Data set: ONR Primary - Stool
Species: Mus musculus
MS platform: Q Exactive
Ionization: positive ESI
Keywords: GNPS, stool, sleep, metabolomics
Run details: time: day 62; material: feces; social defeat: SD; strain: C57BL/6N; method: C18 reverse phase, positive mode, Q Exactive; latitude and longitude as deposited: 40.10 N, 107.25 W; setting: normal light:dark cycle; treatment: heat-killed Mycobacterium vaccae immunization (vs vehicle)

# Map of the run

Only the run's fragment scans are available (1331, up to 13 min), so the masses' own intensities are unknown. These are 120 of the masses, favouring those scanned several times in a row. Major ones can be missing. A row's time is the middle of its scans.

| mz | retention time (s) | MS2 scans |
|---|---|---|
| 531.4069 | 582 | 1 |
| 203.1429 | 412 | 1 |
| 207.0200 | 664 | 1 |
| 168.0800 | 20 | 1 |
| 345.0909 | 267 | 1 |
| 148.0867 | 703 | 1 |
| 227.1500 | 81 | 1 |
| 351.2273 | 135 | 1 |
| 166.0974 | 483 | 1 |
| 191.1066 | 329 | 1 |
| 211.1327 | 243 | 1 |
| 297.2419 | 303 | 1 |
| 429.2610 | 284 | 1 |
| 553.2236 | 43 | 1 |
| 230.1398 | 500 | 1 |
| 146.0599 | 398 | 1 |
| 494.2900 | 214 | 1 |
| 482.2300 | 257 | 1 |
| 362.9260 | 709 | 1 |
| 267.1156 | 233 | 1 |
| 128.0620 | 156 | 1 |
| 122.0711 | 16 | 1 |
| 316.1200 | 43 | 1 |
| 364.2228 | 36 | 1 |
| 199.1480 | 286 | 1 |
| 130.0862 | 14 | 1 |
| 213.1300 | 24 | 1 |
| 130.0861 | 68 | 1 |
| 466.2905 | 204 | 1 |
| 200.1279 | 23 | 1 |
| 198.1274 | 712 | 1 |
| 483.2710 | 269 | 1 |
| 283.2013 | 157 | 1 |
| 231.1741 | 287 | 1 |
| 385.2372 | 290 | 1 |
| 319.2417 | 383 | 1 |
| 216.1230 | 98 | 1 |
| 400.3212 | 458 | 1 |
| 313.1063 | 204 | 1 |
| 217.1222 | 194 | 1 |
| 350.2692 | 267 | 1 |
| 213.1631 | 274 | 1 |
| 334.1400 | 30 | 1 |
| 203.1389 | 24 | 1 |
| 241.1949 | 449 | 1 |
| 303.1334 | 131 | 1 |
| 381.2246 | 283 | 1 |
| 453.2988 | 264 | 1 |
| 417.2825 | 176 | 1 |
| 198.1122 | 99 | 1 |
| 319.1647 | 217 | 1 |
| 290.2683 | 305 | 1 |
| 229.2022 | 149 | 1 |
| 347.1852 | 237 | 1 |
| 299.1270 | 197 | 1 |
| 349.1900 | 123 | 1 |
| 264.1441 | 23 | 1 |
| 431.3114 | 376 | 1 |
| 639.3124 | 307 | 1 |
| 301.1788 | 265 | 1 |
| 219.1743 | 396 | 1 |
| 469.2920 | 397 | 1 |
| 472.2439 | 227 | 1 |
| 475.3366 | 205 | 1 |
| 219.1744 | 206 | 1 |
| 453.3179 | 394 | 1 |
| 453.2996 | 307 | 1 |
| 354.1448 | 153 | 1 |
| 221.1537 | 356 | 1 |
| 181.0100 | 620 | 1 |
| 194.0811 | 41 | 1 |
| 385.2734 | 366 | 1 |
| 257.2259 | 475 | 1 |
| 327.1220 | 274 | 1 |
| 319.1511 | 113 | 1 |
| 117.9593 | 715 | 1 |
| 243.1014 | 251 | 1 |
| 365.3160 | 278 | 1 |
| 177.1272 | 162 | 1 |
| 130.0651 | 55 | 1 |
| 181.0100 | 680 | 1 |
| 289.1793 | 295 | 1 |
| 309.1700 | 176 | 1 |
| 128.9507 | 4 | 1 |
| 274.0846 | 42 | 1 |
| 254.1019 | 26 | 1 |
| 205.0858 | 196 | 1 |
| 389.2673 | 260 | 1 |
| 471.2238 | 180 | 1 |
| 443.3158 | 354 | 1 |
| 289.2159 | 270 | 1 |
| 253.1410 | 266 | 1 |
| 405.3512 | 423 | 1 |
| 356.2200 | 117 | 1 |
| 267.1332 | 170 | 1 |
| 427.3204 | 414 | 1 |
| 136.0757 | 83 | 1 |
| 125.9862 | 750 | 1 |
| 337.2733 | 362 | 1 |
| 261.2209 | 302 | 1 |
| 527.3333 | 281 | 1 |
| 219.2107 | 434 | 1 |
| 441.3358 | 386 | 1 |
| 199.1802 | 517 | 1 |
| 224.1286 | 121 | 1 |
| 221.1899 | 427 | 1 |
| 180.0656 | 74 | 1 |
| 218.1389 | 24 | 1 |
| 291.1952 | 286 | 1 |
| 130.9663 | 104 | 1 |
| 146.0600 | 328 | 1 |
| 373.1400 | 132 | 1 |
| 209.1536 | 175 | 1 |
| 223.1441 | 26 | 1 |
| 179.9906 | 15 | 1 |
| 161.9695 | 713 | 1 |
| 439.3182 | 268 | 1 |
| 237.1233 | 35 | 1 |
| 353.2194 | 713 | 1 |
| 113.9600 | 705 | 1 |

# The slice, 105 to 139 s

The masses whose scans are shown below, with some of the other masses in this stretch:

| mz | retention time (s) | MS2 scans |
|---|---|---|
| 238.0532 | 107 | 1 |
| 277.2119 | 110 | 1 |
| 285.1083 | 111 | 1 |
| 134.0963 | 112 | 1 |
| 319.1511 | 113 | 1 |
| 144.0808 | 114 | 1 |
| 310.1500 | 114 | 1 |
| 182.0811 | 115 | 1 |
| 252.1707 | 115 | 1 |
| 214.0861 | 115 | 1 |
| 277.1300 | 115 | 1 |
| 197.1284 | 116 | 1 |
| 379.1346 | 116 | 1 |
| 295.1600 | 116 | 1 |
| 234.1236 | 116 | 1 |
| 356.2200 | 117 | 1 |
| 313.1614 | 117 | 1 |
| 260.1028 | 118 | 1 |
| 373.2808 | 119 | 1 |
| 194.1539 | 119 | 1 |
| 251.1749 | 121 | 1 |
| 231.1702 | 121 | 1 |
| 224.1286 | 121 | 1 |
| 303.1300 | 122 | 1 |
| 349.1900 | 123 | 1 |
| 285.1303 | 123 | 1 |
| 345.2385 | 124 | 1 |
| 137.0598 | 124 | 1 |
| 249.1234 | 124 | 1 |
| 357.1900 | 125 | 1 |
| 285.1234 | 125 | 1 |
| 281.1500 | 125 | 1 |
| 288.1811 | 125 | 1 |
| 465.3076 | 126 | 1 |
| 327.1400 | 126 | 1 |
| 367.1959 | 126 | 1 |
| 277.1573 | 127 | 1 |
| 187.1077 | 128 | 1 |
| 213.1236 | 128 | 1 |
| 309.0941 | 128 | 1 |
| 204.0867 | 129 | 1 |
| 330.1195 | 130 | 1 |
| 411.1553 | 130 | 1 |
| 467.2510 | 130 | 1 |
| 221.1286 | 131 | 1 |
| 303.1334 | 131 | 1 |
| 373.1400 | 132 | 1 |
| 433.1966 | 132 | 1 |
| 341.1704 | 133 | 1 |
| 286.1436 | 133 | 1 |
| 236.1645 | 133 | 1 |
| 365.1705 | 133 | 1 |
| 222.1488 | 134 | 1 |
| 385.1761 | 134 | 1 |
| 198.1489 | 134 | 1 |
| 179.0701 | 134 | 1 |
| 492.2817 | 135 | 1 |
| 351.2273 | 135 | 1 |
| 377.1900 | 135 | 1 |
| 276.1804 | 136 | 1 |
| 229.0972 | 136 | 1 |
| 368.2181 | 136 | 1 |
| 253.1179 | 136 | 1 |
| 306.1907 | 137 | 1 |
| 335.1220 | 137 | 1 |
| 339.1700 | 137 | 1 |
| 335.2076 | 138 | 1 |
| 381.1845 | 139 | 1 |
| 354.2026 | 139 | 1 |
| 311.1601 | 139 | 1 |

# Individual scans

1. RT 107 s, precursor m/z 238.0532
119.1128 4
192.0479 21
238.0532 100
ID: Ion C11H12NO3S+, likely [M+H]+ of C11H11NO3S; structure open. This scan alone may not settle the call. Estimated probability 0.83.
Fragment ions: 238.0532: precursor; 192.0479: C10H10NOS+ (CH2O2 lost)
Ranked candidates for C11H11NO3S [M+H]+: 3-(1,3-benzothiazol-2-yl)-2-methoxypropanoic acid, COC(Cc1nc2ccccc2s1)C(=O)O (0.10); 2-(7-methyl-3-oxo-4H-1,4-benzothiazin-2-yl)acetic acid, Cc1ccc2c(c1)SC(CC(=O)O)C(=O)N2 (0.04); not listed (0.86)

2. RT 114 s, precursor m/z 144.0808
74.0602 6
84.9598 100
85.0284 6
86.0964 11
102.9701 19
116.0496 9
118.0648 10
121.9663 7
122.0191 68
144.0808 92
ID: Small ions: 118.0648 C8H8N+, 116.0496 C8H6N+. No confident formula. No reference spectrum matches.

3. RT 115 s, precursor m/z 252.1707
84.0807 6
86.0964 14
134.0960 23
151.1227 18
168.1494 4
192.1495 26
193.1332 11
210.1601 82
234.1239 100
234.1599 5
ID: Tentative composition C13H22N3O2+. Another ion of the same compound would help confirm this. Estimated probability 0.64.
Fragment ions: 234.1599: C13H20N3O+ (H2O lost); 210.1601: C11H20N3O+ (C2H2O lost); 193.1332: C11H17N2O+ (C2H5NO lost); 192.1495: C11H18N3+ (C2H4O2 lost); 168.1494: C9H18N3+ (C4H4O2 lost); 151.1227: C9H15N2+ (C4H7NO2 lost); 134.0960: C9H12N+ (C4H10N2O2 lost); 86.0964: C5H12N+ (C8H10N2O2 lost); 84.0807: C5H10N+ (C8H12N2O2 lost)

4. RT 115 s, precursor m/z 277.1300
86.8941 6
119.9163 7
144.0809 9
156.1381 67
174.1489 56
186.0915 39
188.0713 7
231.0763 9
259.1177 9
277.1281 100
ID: Small ions: 174.1489 C9H20NO2+, 156.1381 C9H18NO+, 144.0809 C10H10N+. No confident formula. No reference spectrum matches.

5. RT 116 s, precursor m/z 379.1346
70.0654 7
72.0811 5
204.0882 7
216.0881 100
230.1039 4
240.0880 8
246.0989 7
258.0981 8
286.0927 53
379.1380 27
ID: Ion C15H19N6O6+, likely [M+H]+ of C15H18N6O6; structure open. Estimated probability 0.90.
Fragment ions: 379.1380: precursor; 286.0927: C13H12N5O3+ (C2H7NO3 lost); 246.0989: C11H12N5O2+ (C4H7NO4 lost); 240.0880: C12H10N5O+ (C3H9NO5 lost); 230.1039: C11H12N5O+ (C4H7NO5 lost); 216.0881: C10H10N5O+ (C5H9NO5 lost); 204.0882: C9H10N5O+ (C6H9NO5 lost); 72.0811: C4H10N+; 70.0654: C4H8N+
Ranked candidates for C15H18N6O6 [M+H]+: COC(=O)NC(C(=O)O)C(O)Cc1c(C)nc2n(C)c3nc[nH]c3c(=O)n12 (in silico) (0.22); not listed (0.78)

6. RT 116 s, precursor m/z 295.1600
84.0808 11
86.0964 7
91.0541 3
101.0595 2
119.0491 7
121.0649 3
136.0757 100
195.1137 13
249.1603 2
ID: Small ions: 136.0757 C8H10NO+, 86.0964 C5H12N+, 84.0808 C5H10N+. Commonly read as 136.0757 (tyrosine immonium), though other structures fit. Formula candidates: C10H23N4O6+, score 0.09. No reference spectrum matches.

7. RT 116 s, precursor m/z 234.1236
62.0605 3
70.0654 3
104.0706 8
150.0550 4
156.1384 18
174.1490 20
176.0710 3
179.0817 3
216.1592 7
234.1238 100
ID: Small ions: 156.1384 C9H18NO+, 104.0706 C4H10NO2+, 70.0654 C4H8N+, 62.0605 C2H8NO+. Commonly read as 70.0654 (proline immonium), though other structures fit. No confident formula. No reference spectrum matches.

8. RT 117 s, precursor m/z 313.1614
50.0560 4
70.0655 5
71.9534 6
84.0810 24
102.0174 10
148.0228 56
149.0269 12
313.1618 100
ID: Small ions: 84.0810 C5H10N+, 70.0655 C4H8N+. Commonly read as 84.0810 (lysine or pipecolate immonium), though other structures fit. No confident formula. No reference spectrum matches.

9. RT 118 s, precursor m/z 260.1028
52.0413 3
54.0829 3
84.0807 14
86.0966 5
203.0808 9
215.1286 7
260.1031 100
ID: Small ions: 84.0807 C5H10N+. Commonly read as 84.0807 (lysine or pipecolate immonium), though other structures fit. No confident formula. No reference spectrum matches.

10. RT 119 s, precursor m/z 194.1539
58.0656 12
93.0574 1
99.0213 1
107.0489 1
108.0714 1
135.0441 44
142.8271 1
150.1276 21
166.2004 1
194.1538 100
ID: Tentative composition C12H20NO+.

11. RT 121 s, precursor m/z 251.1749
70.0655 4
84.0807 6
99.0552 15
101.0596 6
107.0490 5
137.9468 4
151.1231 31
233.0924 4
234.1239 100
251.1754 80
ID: Tentative composition C14H23N2O2+. This scan alone may not settle the call.

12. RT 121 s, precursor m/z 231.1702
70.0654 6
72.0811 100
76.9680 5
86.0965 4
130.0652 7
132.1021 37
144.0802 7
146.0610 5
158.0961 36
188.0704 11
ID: Ion C11H23N2O3+, likely [M+H]+ of C11H22N2O3; structure open. Estimated probability 0.98. Likely class: Carboxylic acids and derivatives.
Fragment ions: 132.1021: C6H14NO2+ (C5H9NO lost); 86.0965: C5H12N+ (C6H11NO3 lost); 72.0811: C4H10N+ (C7H13NO3 lost); 70.0654: C4H8N+ (C7H15NO3 lost)
Ranked candidates for C11H22N2O3 [M+H]+: Valylleucine, CC(C)CC(NC(=O)C(N)C(C)C)C(=O)O (0.18); ValylIsoleucine, CCC(C)C(NC(=O)C(N)C(C)C)C(=O)O (0.06); not listed (0.76)

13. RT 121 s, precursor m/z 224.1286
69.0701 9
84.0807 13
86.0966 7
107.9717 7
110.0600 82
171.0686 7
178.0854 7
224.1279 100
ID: Composition C12H18NO3+; not identified further. Estimated probability 0.91.
Fragment ions: 224.1279: precursor; 178.0854: C10H12NO2+ (C2H6O lost); 110.0600: C6H8NO+ (C6H10O2 lost); 86.0966: C5H12N+ (C7H6O3 lost); 84.0807: C5H10N+ (C7H8O3 lost); 69.0701: C5H9+ (C7H9NO3 lost)

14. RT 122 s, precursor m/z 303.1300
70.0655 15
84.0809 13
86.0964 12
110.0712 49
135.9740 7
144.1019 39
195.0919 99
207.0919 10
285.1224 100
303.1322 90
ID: Small ions: 144.1019 C7H14NO2+, 110.0712 C5H8N3+, 86.0964 C5H12N+, 84.0809 C5H10N+, 70.0655 C4H8N+. Commonly read as 110.0712 (histidine immonium), though other structures fit. No confident formula. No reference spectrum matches.

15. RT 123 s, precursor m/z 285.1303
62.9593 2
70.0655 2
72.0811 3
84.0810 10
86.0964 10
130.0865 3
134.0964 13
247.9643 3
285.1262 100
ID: Small ions: 134.0964 C9H12N+, 86.0964 C5H12N+, 84.0810 C5H10N+, 72.0811 C4H10N+, 70.0655 C4H8N+. Commonly read as 86.0964 (leucine or isoleucine immonium), 84.0810 (lysine or pipecolate immonium), 70.0655 (proline immonium), though other structures fit. No confident formula. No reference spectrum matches.

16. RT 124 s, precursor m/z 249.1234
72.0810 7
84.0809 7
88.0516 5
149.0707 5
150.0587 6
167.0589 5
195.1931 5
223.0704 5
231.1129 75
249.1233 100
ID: Ion C13H17N2O3+, likely [M+H]+ of C13H16N2O3; structure open. Estimated probability 0.71.
Fragment ions: 249.1233: precursor; 231.1129: C13H15N2O2+ (H2O lost); 149.0707: C8H9N2O+ (C5H8O2 lost); 84.0809: C5H10N+ (C8H7NO3 lost); 72.0810: C4H10N+ (C9H7NO3 lost)

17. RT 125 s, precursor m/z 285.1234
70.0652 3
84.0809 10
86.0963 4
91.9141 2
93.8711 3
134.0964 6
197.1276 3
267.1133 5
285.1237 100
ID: Tentative composition C16H17N2O3+. Estimated probability 0.84.
Fragment ions: 285.1237: precursor; 267.1133: C16H15N2O2+ (H2O lost); 134.0964: C9H12N+ (C7H5NO3 lost); 84.0809: C5H10N+; 70.0652: C4H8N+

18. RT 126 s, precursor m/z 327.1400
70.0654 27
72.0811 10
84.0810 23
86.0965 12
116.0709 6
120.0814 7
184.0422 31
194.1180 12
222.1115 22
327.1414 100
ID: Small ions: 120.0814 C8H10N+, 116.0709 C5H10NO2+, 86.0965 C5H12N+, 84.0810 C5H10N+, 72.0811 C4H10N+, 70.0654 C4H8N+. Commonly read as 120.0814 (phenylalanine immonium), 86.0965 (leucine or isoleucine immonium), 84.0810 (lysine or pipecolate immonium), though other structures fit. No confident formula. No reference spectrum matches.

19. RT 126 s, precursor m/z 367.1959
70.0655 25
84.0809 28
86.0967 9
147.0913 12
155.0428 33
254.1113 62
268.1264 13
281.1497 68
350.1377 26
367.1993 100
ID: Small ions: 147.0913 C9H11N2+, 86.0967 C5H12N+, 84.0809 C5H10N+, 70.0655 C4H8N+. Commonly read as 84.0809 (lysine or pipecolate immonium), 70.0655 (proline immonium), though other structures fit. No confident formula. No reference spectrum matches.

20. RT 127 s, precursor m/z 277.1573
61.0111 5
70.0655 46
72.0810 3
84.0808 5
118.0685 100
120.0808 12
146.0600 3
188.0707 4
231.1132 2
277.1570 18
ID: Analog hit: Met-Leu | CSCCC(N)C(=O)NC(CC(C)C)C(=O)O | [M+H]+ | delta +14.0157 | +CH2. That gives C12H24N2O3S ([M+H]+). Most simply one more CH2 (methylated form or homolog), position undetermined. The link is tentative.
Fragment ions: 277.1570: precursor; 120.0808: C8H10N+; 118.0685: C5H12NS+ (C7H13NO3 lost); 84.0808: C5H10N+ (C7H15NO3S lost); 70.0655: C4H8N+; 61.0111: C2H5S+

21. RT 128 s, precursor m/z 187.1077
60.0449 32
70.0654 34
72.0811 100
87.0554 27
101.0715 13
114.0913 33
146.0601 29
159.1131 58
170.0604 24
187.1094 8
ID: Composition C8H15N2O3+; not identified further. Estimated probability 0.98.
Fragment ions: 187.1094: precursor; 159.1131: C7H15N2O2+ (CO lost); 114.0913: C6H12NO+ (C2H3NO2 lost); 101.0715: C4H9N2O+ (C4H6O2 lost); 87.0554: C3H7N2O+ (C5H8O2 lost); 72.0811: C4H10N+ (C4H5NO3 lost); 70.0654: C4H8N+ (C4H7NO3 lost); 60.0449: C2H6NO+ (C6H9NO2 lost)
Ranked candidates for C8H14N2O3 [M+H]+: 3-(hydroxymethyl)-6-propan-2-ylpiperazine-2,5-dione, CC(C)C1NC(=O)C(CO)NC1=O (0.26); not listed (0.74)

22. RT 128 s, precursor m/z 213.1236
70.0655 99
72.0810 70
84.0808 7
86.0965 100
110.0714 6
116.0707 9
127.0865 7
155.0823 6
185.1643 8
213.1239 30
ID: Ion C10H17N2O3+, likely [M+H]+ of C10H16N2O3; structure open. Estimated probability 0.76. Likely class: Carboxylic acids and derivatives.
Fragment ions: 213.1239: precursor; 155.0823: C7H11N2O2+ (C3H6O lost); 127.0865: C6H11N2O+ (C4H6O2 lost); 116.0707: C5H10NO2+ (C5H7NO lost); 86.0965: C5H12N+ (C5H5NO3 lost); 84.0808: C5H10N+ (C5H7NO3 lost); 72.0810: C4H10N+ (C6H7NO3 lost); 70.0655: C4H8N+ (C6H9NO3 lost)
Ranked candidates for C10H16N2O3 [M+H]+: Pro-Pro, O=C(O)C1CCCN1C(=O)C1CCCN1 (0.37); not listed (0.63)

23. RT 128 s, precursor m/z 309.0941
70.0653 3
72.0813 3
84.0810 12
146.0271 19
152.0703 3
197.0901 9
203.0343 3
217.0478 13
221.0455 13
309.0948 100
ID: Small ions: 84.0810 C5H10N+, 72.0813 C4H10N+, 70.0653 C4H8N+. Commonly read as 84.0810 (lysine or pipecolate immonium), 70.0653 (proline immonium), though other structures fit. No confident formula. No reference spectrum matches.

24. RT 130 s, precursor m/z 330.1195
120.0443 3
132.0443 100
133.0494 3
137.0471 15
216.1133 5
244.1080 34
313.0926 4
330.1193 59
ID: Best formula C15H15N5O4 as [M+H]+; not identified further.
Fragment ions: 330.1193: precursor; 244.1080: C13H14N3O2+ (C2H2N2O2 lost); 216.1133: C12H14N3O+ (C3H2N2O3 lost); 137.0471: C7H7NO2+•; 132.0443: C8H6NO+ (C7H10N4O3 lost)

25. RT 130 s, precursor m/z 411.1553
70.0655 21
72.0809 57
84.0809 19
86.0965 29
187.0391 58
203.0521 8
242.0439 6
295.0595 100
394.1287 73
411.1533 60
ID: Losses from the precursor: NH3 to 394.1287. Formula candidates: C22H23N2O6+, score 0.80; C14H27N4O8S+, score 0.09. Under C22H23N2O6+: assigned product ions: 394.1287 C22H20NO6+, 295.0595 C17H11O5+, 242.0439 C13H8NO4+, 187.0391 C11H7O3+, 86.0965 C5H12N+, 84.0809 C5H10N+, 72.0809 C4H10N+, 70.0655 C4H8N+. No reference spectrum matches.

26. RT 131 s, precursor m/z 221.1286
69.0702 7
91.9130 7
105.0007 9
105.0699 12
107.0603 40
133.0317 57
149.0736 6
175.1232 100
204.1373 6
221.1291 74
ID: Composition C12H17N2O2+; not identified further. Estimated probability 0.99.
Fragment ions: 221.1291: precursor; 175.1232: C11H15N2+ (CH2O2 lost); 107.0603: C6H7N2+ (C6H10O2 lost); 105.0699: C8H9+ (C4H8N2O2 lost); 69.0702: C5H9+ (C7H8N2O2 lost)

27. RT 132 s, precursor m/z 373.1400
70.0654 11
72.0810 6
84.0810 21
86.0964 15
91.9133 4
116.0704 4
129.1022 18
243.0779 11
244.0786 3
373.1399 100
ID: Small ions: 129.1022 C6H13N2O+, 116.0704 C5H10NO2+, 86.0964 C5H12N+, 84.0810 C5H10N+, 72.0810 C4H10N+, 70.0654 C4H8N+. Commonly read as 86.0964 (leucine or isoleucine immonium), 84.0810 (lysine or pipecolate immonium), 70.0654 (proline immonium), though other structures fit. Formula candidates: C14H26N2NaO6S+, score 0.21. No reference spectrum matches.

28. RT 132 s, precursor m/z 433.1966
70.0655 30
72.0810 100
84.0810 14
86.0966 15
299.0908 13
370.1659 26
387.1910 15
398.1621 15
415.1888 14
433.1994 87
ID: Ion C22H29N2O7+; neutral C22H28N2O7, RDBE 10; structure open.
Fragment ions: 433.1994: precursor; 387.1910: C21H27N2O5+ (CH2O2 lost); 370.1659: C21H24NO5+ (CH5NO2 lost); 299.0908: C17H15O5+ (C5H14N2O2 lost); 86.0966: C5H12N+; 84.0810: C5H10N+; 72.0810: C4H10N+; 70.0655: C4H8N+

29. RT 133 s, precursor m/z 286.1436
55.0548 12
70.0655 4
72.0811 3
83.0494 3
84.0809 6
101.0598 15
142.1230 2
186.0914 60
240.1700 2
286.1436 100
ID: Composition C17H20NO3+; not identified further. Estimated probability 1.00.
Fragment ions: 286.1436: precursor; 186.0914: C12H12NO+ (C5H8O2 lost); 101.0598: C5H9O2+ (C12H11NO lost); 84.0809: C5H10N+; 83.0494: C5H7O+; 72.0811: C4H10N+; 70.0655: C4H8N+; 55.0548: C4H7+

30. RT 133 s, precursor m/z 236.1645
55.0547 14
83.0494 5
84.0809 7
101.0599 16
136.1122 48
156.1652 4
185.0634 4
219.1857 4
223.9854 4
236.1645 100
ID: Composition C14H22NO2+; not identified further. Estimated probability 1.00.
Fragment ions: 236.1645: precursor; 136.1122: C9H14N+ (C5H8O2 lost); 101.0599: C5H9O2+ (C9H13N lost); 84.0809: C5H10N+ (C9H12O2 lost); 83.0494: C5H7O+ (C9H15NO lost); 55.0547: C4H7+ (C10H15NO2 lost)

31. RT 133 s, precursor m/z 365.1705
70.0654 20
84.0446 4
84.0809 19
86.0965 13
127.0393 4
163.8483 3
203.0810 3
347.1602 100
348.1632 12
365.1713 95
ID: Tentative composition C18H25N2O6+. This scan alone may not settle the call. Estimated probability 0.85.
Fragment ions: 365.1713: precursor; 347.1602: C18H23N2O5+ (H2O lost); 127.0393: C6H7O3+; 86.0965: C5H12N+; 84.0809: C5H10N+; 70.0654: C4H8N+
Ranked candidates for C18H24N2O6 [M+H]+: O=C1C2CCC3C(=O)N(CCO)C(=O)C4CCC(C(=O)N1CCO)C2C34 (0.20); CC1(C)CCn2c(=O)c(=O)n(CC(O)C(O)C(O)CO)c3cccc1c32 (0.07); not listed (0.73)

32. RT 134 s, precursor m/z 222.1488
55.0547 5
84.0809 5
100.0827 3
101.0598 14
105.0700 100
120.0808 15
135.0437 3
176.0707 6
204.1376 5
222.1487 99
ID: Composition C13H20NO2+; not identified further. Estimated probability 1.00.
Fragment ions: 222.1487: precursor; 204.1376: C13H18NO+ (H2O lost); 120.0808: C8H10N+ (C5H10O2 lost); 105.0700: C8H9+ (C5H11NO2 lost); 101.0598: C5H9O2+ (C8H11N lost); 84.0809: C5H10N+ (C8H10O2 lost); 55.0547: C4H7+ (C9H13NO2 lost)

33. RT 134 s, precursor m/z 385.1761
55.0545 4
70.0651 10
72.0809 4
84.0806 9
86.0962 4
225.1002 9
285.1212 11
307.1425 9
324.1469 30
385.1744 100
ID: Tentative composition C21H25N2O5+. This scan alone may not settle the call. Estimated probability 0.78.
Fragment ions: 385.1744: precursor; 324.1469: C19H20N2O3+•; 307.1425: C16H21NO5+•; 225.1002: C11H15NO4+•; 86.0962: C5H12N+; 84.0806: C5H10N+; 72.0809: C4H10N+; 70.0651: C4H8N+; 55.0545: C4H7+

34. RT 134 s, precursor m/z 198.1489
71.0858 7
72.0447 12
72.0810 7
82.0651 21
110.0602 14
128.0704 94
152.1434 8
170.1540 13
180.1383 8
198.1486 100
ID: Composition C11H20NO2+; not identified further. Estimated probability 0.97.
Fragment ions: 198.1486: precursor; 180.1383: C11H18NO+ (H2O lost); 170.1540: C10H20NO+ (CO lost); 152.1434: C10H18N+ (CH2O2 lost); 128.0704: C6H10NO2+ (C5H10 lost); 110.0602: C6H8NO+ (C5H12O lost); 82.0651: C5H8N+ (C6H12O2 lost); 72.0810: C4H10N+ (C7H10O2 lost); 72.0447: C3H6NO+ (C8H14O lost); 71.0858: C5H11+ (C6H9NO2 lost)

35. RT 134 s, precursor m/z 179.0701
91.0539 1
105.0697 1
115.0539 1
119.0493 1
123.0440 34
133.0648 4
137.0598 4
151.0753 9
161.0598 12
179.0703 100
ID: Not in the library, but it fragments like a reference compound (O=C1CCc2ccc(O)cc2O1) offset by +14.0157 = +CH2. Likely C10H10O3, observed as [M+H]+. Treat the relationship as a lead only.
Fragment ions: 179.0703: precursor; 161.0598: C10H9O2+ (H2O lost); 151.0753: C9H11O2+ (CO lost); 137.0598: C8H9O2+ (C2H2O lost); 133.0648: C9H9O+ (CH2O2 lost); 123.0440: C7H7O2+ (C3H4O lost); 119.0493: C8H7O+ (C2H4O2 lost); 105.0697: C8H9+ (C2H2O3 lost)

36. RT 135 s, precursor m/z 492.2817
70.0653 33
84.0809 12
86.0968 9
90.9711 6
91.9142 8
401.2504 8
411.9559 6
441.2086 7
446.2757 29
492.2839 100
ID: [M+H]+ of C24H37N5O6; a weak lead is O=COCN1CCCN2CCN(CC(=O)O)CCCN(CC1)CC(Cc1ccc([N+](=O)[O-])cc1)C2 or something close to it. Estimated probability 0.51.
Fragment ions: 492.2839: precursor; 446.2757: C23H36N5O4+ (CH2O2 lost); 401.2504: C19H35N3O6+•; 86.0968: C5H12N+; 84.0809: C5H10N+; 70.0653: C4H8N+
Ranked candidates for C24H37N5O6 [M+H]+: O=COCN1CCCN2CCN(CC(=O)O)CCCN(CC1)CC(Cc1ccc([N+](=O)[O-])cc1)C2 (0.11); not listed (0.89)

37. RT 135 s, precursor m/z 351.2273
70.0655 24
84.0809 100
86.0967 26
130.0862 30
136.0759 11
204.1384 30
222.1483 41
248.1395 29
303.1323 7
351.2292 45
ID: Formula candidates: C19H31N2O4+, score 0.85. Top candidate: [M+H]+ of C19H30N2O4. Under C19H31N2O4+: fragment formulas: 222.1483 C13H20NO2+, 204.1384 C13H18NO+, 136.0759 C8H10NO+, 130.0862 C6H12NO2+, 86.0967 C5H12N+, 84.0809 C5H10N+, 70.0655 C4H8N+. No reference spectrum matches.

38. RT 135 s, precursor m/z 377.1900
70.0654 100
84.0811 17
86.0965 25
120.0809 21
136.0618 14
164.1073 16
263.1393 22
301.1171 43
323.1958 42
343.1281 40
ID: Small ions: 164.1073 C10H14NO+, 136.0618 C5H6N5+, 120.0809 C8H10N+, 86.0965 C5H12N+, 84.0811 C5H10N+, 70.0654 C4H8N+. Commonly read as 120.0809 (phenylalanine immonium), 86.0965 (leucine or isoleucine immonium), 84.0811 (lysine or pipecolate immonium), though other structures fit. No confident formula. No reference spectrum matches.

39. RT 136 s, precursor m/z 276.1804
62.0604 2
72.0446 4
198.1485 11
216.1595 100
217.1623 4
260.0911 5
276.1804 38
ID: Composition C13H26NO5+; not identified further. Estimated probability 0.99.
Fragment ions: 276.1804: precursor; 216.1595: C11H22NO3+ (C2H4O2 lost); 198.1485: C11H20NO2+ (C2H6O3 lost)

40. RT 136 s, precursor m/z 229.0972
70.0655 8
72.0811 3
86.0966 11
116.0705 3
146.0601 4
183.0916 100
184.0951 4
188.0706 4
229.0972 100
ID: Tentative composition C13H13N2O2+. Estimated probability 0.76.
Fragment ions: 229.0972: precursor; 188.0706: C11H10NO2+ (C2H3N lost); 183.0916: C12H11N2+ (CH2O2 lost); 70.0655: C4H8N+ (C9H5NO2 lost)
Ranked candidates for C13H12N2O2 [M+H]+: CC1=NC(C(=O)O)Cc2c1[nH]c1ccccc21 (0.32); not listed (0.68)

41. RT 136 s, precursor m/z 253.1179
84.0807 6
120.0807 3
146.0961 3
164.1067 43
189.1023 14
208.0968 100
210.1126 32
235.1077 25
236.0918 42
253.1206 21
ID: Ion C12H17N2O4+, likely [M+H]+ of C12H16N2O4; structure open. Estimated probability 0.88.
Fragment ions: 253.1206: precursor; 236.0918: C12H14NO4+ (NH3 lost); 235.1077: C12H15N2O3+ (H2O lost); 210.1126: C11H16NO3+ (HNCO lost); 208.0968: C11H14NO3+ (CH3NO lost); 189.1023: C11H13N2O+ (CH2O2 + H2O lost); 164.1067: C10H14NO+ (C2H3NO3 lost); 84.0807: C5H10N+ (C7H7NO4 lost)

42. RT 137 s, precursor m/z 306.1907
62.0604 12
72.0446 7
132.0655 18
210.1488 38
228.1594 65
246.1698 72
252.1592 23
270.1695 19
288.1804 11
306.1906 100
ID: Ion C14H28NO6+, likely [M+H]+ of C14H27NO6; structure open. Estimated probability 0.99.
Fragment ions: 306.1906: precursor; 288.1804: C14H26NO5+ (H2O lost); 270.1695: C14H24NO4+ (2 H2O lost); 252.1592: C14H22NO3+ (3 H2O lost); 246.1698: C12H24NO4+ (C2H4O2 lost); 228.1594: C12H22NO3+ (C2H6O3 lost); 210.1488: C12H20NO2+; 132.0655: C5H10NO3+ (C9H18O3 lost); 72.0446: C3H6NO+; 62.0604: C2H8NO+

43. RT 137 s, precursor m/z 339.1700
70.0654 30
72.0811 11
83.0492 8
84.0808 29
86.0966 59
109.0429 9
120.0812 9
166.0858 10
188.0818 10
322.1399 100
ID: Small ions: 120.0812 C8H10N+, 86.0966 C5H12N+, 84.0808 C5H10N+, 83.0492 C5H7O+, 72.0811 C4H10N+, 70.0654 C4H8N+. Commonly read as 86.0966 (leucine or isoleucine immonium), 84.0808 (lysine or pipecolate immonium), 70.0654 (proline immonium), though other structures fit. No confident formula. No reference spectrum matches.

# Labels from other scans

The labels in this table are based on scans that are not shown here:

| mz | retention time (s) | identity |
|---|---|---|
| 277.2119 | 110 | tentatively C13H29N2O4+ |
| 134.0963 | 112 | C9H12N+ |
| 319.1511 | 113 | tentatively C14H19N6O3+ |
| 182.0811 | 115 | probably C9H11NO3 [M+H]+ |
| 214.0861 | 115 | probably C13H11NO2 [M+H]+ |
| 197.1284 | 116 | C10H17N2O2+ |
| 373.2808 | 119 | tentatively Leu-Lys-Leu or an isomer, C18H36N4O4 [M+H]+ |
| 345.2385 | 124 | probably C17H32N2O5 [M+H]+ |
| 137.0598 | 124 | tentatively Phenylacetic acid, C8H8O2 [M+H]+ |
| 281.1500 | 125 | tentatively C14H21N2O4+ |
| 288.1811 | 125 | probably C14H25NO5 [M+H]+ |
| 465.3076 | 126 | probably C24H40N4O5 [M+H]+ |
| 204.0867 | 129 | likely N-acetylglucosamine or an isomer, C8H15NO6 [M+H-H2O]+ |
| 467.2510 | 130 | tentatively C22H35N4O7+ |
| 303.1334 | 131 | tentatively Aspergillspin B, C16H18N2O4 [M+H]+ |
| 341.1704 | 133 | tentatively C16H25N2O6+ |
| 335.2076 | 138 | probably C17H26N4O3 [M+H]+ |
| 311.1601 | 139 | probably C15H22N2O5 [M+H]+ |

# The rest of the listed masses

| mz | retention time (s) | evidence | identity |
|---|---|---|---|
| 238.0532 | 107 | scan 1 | probably C11H11NO3S [M+H]+ |
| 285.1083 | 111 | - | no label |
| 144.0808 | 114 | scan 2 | no label |
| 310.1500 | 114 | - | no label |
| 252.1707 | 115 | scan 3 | tentatively C13H22N3O2+ |
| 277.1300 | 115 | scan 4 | no label |
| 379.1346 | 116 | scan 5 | probably C15H18N6O6 [M+H]+ |
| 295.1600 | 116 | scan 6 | no label |
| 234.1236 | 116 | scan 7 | no label |
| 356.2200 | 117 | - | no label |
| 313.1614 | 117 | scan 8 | no label |
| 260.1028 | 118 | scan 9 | no label |
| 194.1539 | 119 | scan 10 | tentatively C12H20NO+ |
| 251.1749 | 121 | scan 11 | tentatively C14H23N2O2+ |
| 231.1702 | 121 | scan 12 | probably C11H22N2O3 [M+H]+ |
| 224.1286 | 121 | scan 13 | C12H18NO3+ |
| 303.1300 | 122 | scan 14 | no label |
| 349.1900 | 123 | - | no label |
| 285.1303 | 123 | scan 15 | no label |
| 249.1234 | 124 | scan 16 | probably C13H16N2O3 [M+H]+ |
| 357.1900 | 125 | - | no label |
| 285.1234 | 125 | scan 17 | tentatively C16H17N2O3+ |
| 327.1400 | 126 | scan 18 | no label |
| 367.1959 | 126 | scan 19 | no label |
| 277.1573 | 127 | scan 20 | probably C12H24N2O3S [M+H]+ |
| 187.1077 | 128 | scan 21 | C8H15N2O3+ |
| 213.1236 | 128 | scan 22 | probably C10H16N2O3 [M+H]+ |
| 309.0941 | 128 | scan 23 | no label |
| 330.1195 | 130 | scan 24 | probably C15H15N5O4 [M+H]+ |
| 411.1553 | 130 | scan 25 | no label |
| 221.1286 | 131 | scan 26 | C12H17N2O2+ |
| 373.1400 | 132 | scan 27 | no label |
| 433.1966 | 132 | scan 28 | C22H29N2O7+ |
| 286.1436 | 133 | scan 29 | C17H20NO3+ |
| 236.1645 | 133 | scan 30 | C14H22NO2+ |
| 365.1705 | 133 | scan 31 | tentatively C18H25N2O6+ |
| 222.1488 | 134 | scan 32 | C13H20NO2+ |
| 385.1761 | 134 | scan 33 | tentatively C21H25N2O5+ |
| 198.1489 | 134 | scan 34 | C11H20NO2+ |
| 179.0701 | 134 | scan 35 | probably C10H10O3 [M+H]+ |
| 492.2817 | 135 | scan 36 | tentatively O=COCN1CCCN2CCN(CC(=O)O)CCCN(CC1)CC(Cc1ccc([N+](=O)[O-])cc1)C2 or an isomer, C24H37N5O6 [M+H]+ |
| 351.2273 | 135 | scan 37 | no label |
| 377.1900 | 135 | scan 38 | no label |
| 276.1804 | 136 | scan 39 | C13H26NO5+ |
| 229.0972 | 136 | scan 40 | tentatively C13H13N2O2+ |
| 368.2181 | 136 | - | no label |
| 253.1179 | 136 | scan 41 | probably C12H16N2O4 [M+H]+ |
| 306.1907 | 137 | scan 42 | probably C14H27NO6 [M+H]+ |
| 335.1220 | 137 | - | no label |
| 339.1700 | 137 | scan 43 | no label |
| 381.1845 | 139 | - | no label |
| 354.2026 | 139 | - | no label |